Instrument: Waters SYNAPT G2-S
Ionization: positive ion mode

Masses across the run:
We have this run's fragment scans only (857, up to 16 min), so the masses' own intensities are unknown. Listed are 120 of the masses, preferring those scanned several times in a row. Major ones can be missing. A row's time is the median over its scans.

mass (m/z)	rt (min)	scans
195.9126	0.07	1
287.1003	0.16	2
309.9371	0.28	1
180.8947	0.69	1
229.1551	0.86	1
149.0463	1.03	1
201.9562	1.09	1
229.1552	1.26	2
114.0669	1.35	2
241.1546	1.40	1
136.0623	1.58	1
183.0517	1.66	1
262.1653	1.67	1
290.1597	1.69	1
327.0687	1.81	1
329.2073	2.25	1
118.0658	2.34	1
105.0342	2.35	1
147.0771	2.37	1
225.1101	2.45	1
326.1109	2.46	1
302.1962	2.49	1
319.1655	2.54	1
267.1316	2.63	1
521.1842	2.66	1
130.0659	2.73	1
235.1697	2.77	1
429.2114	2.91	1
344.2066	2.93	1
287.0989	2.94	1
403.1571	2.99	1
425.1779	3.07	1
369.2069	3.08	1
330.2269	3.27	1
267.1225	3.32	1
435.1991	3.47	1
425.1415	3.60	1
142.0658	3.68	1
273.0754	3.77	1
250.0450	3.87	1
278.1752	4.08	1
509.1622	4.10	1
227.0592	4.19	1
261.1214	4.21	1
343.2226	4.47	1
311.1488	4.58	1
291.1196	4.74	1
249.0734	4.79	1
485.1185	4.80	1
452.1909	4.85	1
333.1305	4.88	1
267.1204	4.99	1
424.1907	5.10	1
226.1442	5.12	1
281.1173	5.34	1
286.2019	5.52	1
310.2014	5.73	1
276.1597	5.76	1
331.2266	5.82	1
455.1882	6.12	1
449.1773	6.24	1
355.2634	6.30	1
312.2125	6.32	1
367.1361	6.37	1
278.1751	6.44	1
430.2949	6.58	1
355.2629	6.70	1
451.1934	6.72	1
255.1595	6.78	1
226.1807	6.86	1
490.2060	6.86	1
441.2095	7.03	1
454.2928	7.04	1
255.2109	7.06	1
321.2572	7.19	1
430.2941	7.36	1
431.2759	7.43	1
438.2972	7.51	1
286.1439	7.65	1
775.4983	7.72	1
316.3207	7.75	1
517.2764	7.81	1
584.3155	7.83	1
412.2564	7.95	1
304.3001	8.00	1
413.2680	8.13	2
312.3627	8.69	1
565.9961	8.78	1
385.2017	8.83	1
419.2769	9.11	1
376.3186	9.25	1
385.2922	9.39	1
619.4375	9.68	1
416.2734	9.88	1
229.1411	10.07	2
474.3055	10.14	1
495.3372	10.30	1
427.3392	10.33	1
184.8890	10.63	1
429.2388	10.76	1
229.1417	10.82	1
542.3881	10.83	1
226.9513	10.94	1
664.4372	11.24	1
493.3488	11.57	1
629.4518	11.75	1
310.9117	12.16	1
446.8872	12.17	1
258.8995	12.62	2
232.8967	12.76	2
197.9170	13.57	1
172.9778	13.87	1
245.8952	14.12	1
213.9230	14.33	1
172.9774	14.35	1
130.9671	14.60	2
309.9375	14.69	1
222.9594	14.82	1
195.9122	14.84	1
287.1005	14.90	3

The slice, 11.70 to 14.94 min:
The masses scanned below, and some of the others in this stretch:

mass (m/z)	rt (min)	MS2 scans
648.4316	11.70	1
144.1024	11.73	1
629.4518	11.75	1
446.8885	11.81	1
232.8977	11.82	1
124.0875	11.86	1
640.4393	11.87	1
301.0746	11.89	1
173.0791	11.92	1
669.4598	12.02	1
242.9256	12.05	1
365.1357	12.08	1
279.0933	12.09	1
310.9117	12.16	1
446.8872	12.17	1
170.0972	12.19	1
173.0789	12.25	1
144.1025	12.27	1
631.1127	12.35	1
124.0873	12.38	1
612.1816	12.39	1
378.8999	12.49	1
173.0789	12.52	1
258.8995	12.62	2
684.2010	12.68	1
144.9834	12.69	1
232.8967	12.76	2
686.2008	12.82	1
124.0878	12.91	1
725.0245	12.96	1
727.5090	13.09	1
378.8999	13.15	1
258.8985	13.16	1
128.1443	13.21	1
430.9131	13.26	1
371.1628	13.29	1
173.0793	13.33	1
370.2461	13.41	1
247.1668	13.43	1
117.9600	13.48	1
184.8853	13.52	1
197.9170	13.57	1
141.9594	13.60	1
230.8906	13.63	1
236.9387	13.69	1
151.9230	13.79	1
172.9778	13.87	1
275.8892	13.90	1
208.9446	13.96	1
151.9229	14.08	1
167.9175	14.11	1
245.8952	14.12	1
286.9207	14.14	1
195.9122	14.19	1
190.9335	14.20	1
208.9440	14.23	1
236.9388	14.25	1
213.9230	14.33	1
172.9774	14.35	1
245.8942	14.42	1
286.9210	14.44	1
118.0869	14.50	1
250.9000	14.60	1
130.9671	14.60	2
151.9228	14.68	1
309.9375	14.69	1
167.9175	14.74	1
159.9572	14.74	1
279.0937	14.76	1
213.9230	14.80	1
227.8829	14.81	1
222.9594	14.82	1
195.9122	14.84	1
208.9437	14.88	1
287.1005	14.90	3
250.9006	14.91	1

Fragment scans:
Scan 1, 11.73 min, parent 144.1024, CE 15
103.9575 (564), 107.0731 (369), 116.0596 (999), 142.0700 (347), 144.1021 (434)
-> Ion formula probably C7H14NO2+.

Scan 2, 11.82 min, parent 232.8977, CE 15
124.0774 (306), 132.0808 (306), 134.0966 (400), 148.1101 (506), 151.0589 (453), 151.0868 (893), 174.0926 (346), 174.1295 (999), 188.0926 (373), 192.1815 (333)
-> Unassigned. The spectrum may be mixed.

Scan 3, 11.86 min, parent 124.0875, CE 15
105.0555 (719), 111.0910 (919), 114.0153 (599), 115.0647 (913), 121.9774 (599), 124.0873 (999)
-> The ion is C6H10N3+. This scan alone may not settle the call. Some main peaks are unassigned, so the spectrum may be mixed.

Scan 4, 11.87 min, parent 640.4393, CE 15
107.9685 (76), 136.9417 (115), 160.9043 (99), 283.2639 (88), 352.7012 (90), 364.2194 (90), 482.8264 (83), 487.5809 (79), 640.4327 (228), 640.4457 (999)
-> Reads as multiply charged ion. Another ion of the same compound would help confirm this. (p = 0.90) The spectrum may be mixed.

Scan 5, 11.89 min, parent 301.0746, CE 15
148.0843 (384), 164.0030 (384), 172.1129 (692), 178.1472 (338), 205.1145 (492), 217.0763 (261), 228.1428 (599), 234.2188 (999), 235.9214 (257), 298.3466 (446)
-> Ion formula probably C18H15NaOP+. Another ion of the same compound would help confirm this. Some main peaks are unassigned, so the spectrum may be mixed. The spectrum may be mixed.

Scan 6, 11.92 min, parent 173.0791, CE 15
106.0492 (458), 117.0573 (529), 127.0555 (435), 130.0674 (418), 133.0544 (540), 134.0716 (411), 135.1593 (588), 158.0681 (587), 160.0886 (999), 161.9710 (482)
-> By mass alone: 106.0492 C3H8NO3+.

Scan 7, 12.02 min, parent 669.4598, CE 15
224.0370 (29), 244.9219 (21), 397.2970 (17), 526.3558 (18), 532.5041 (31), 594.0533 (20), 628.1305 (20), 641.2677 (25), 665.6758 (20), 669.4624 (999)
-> Reads as multiply charged ion. Another ion of the same compound would help confirm this. (p = 0.90) The spectrum may be mixed.

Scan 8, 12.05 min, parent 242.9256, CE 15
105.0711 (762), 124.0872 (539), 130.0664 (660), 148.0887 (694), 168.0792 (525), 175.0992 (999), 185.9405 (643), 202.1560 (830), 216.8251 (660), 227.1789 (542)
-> No confident match or formula.

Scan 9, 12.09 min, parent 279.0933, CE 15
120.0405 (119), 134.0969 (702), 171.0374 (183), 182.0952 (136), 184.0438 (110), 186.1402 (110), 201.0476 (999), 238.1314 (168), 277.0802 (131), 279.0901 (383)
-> [M+H]+ of C18H15OP, probably Triphenylphosphine oxide, O=P(c1ccccc1)(c1ccccc1)c1ccccc1.

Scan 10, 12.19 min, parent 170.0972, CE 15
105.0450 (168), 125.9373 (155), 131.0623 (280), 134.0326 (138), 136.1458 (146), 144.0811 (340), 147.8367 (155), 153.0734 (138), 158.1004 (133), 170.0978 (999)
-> Ion formula probably C12H12N+. This scan alone may not settle the call.

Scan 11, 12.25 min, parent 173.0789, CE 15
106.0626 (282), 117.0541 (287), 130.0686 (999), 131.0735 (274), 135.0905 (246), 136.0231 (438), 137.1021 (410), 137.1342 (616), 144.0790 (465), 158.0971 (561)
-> Losses from the precursor: HCl to 137.1021. By mass alone: 117.0541 C5H9O3+.

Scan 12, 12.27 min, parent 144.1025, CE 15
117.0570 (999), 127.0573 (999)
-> Ion formula probably C7H14NO2+. This scan alone may not settle the call. Some main peaks are unassigned, so the spectrum may be mixed.

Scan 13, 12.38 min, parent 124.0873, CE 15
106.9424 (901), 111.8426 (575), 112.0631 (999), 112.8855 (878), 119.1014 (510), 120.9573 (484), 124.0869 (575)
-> Ion formula probably C6H10N3+. This scan alone may not settle the call. Some main peaks are unassigned, so the spectrum may be mixed.

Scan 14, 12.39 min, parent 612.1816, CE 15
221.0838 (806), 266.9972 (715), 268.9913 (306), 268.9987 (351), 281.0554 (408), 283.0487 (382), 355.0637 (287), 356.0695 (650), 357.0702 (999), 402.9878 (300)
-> Reads as siloxane background ion. This scan alone may not settle the call. (p = 0.93)

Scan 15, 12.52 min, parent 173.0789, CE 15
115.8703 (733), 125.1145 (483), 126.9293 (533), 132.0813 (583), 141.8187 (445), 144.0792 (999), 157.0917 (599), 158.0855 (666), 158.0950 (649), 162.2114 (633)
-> Unassigned.

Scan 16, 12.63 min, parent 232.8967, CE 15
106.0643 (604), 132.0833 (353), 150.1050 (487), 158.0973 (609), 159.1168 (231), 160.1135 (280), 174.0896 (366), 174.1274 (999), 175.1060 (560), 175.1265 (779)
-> No confident match or formula. The spectrum may be mixed.

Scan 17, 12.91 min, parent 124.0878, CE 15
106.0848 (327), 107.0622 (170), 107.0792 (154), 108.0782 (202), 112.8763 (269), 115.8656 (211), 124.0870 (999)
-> Ion formula probably C6H10N3+. This scan alone may not settle the call.

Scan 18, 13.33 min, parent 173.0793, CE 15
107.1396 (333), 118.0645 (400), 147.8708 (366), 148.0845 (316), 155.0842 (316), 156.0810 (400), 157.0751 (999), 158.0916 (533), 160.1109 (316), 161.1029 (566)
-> No confident match or formula.

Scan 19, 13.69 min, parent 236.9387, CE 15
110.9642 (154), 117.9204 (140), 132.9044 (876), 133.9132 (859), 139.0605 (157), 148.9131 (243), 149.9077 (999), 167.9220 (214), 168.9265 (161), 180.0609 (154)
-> Reads as inorganic or metal-containing ion. (p = 0.80)

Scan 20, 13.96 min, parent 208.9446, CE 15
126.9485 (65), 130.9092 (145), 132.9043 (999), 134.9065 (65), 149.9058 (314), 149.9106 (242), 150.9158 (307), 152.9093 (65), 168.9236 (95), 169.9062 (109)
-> Reads as inorganic or metal-containing ion. (p = 0.80)

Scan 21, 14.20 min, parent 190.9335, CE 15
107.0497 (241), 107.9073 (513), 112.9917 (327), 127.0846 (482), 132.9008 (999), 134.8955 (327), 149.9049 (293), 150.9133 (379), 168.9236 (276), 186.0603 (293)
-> Reads as inorganic or metal-containing ion. This scan alone may not settle the call. (p = 0.78)

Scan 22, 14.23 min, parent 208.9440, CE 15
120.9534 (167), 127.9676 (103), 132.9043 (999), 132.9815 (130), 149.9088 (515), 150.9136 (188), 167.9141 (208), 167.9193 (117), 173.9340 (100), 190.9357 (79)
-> Reads as inorganic or metal-containing ion. (p = 0.80)

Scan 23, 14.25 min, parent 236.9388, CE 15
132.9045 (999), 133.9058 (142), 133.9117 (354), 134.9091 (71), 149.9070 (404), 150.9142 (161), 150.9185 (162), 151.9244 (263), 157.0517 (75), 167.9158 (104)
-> Reads as inorganic or metal-containing ion. (p = 0.80)

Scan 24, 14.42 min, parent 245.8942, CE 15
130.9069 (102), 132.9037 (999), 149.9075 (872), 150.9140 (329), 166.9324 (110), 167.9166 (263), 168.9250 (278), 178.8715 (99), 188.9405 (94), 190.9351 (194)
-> Reads as inorganic or metal-containing ion. (p = 0.80)

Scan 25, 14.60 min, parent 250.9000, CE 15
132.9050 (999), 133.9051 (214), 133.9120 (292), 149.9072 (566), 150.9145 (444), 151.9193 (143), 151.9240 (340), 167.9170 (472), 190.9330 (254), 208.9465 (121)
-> Reads as inorganic or metal-containing ion. (p = 0.80)

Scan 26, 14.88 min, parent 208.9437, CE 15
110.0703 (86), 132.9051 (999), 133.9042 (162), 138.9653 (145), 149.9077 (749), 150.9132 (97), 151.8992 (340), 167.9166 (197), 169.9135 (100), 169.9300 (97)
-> Reads as inorganic or metal-containing ion. (p = 0.80)

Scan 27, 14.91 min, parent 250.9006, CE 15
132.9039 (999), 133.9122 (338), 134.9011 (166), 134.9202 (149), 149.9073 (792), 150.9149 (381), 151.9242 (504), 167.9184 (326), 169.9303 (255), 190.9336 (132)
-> Reads as inorganic or metal-containing ion. (p = 0.80)

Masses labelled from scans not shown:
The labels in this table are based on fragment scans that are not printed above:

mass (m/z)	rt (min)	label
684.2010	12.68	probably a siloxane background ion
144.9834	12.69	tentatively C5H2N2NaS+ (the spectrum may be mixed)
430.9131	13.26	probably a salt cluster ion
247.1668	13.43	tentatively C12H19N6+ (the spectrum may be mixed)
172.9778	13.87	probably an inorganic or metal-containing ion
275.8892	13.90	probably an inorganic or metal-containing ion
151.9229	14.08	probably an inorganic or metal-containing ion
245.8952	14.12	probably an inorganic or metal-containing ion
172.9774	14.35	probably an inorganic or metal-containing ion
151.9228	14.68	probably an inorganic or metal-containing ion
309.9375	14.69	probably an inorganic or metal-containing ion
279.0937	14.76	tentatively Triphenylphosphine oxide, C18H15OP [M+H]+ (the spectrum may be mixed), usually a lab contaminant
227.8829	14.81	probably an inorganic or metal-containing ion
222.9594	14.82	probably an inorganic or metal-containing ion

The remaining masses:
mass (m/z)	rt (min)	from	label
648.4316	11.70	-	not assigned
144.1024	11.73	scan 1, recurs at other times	tentatively C7H14NO2+ (perhaps background, or a peak's tail)
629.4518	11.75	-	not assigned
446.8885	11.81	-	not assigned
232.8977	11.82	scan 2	not assigned
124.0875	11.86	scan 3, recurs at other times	probably C6H10N3+ (the spectrum may be mixed) (perhaps background, or a peak's tail)
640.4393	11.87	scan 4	probably a multiply charged ion
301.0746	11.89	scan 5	tentatively C18H15NaOP+ (the spectrum may be mixed)
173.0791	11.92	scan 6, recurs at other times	not assigned (perhaps background, or a peak's tail)
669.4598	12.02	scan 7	probably a multiply charged ion
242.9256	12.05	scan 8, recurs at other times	not assigned (perhaps background, or a peak's tail)
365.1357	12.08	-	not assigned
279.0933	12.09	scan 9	likely Triphenylphosphine oxide, C18H15OP [M+H]+, usually a lab contaminant
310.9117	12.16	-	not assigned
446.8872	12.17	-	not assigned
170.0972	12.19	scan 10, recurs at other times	tentatively C12H12N+ (perhaps background, or a peak's tail)
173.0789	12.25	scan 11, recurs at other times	not assigned (perhaps background, or a peak's tail)
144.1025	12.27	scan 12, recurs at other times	tentatively C7H14NO2+ (the spectrum may be mixed) (perhaps background, or a peak's tail)
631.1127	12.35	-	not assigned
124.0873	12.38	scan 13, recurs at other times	tentatively C6H10N3+ (the spectrum may be mixed) (perhaps background, or a peak's tail)
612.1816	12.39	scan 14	probably a siloxane background ion
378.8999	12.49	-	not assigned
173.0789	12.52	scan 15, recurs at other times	not assigned (perhaps background, or a peak's tail)
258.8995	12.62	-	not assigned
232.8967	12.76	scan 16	not assigned
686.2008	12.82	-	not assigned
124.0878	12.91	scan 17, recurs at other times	tentatively C6H10N3+ (perhaps background, or a peak's tail)
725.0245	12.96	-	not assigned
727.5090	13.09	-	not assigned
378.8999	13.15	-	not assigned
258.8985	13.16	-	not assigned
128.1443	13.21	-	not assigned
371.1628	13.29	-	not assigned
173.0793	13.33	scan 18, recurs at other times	not assigned (perhaps background, or a peak's tail)
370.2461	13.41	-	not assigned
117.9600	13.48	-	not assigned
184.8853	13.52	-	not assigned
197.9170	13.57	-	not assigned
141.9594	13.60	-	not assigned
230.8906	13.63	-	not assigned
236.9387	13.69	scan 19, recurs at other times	probably an inorganic or metal-containing ion (perhaps background, or a peak's tail)
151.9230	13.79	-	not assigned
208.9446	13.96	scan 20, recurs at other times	probably an inorganic or metal-containing ion (perhaps background, or a peak's tail)
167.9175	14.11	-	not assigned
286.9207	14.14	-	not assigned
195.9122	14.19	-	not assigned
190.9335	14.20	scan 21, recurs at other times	probably an inorganic or metal-containing ion (perhaps background, or a peak's tail)
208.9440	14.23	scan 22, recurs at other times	probably an inorganic or metal-containing ion (perhaps background, or a peak's tail)
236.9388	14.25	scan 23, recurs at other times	probably an inorganic or metal-containing ion (perhaps background, or a peak's tail)
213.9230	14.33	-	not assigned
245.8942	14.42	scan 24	probably an inorganic or metal-containing ion
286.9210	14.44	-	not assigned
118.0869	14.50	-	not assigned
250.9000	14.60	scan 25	probably an inorganic or metal-containing ion
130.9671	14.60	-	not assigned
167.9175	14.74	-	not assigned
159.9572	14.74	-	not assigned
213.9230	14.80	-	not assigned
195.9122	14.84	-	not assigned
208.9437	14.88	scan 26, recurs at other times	probably an inorganic or metal-containing ion (perhaps background, or a peak's tail)
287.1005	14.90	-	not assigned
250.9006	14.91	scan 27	probably an inorganic or metal-containing ion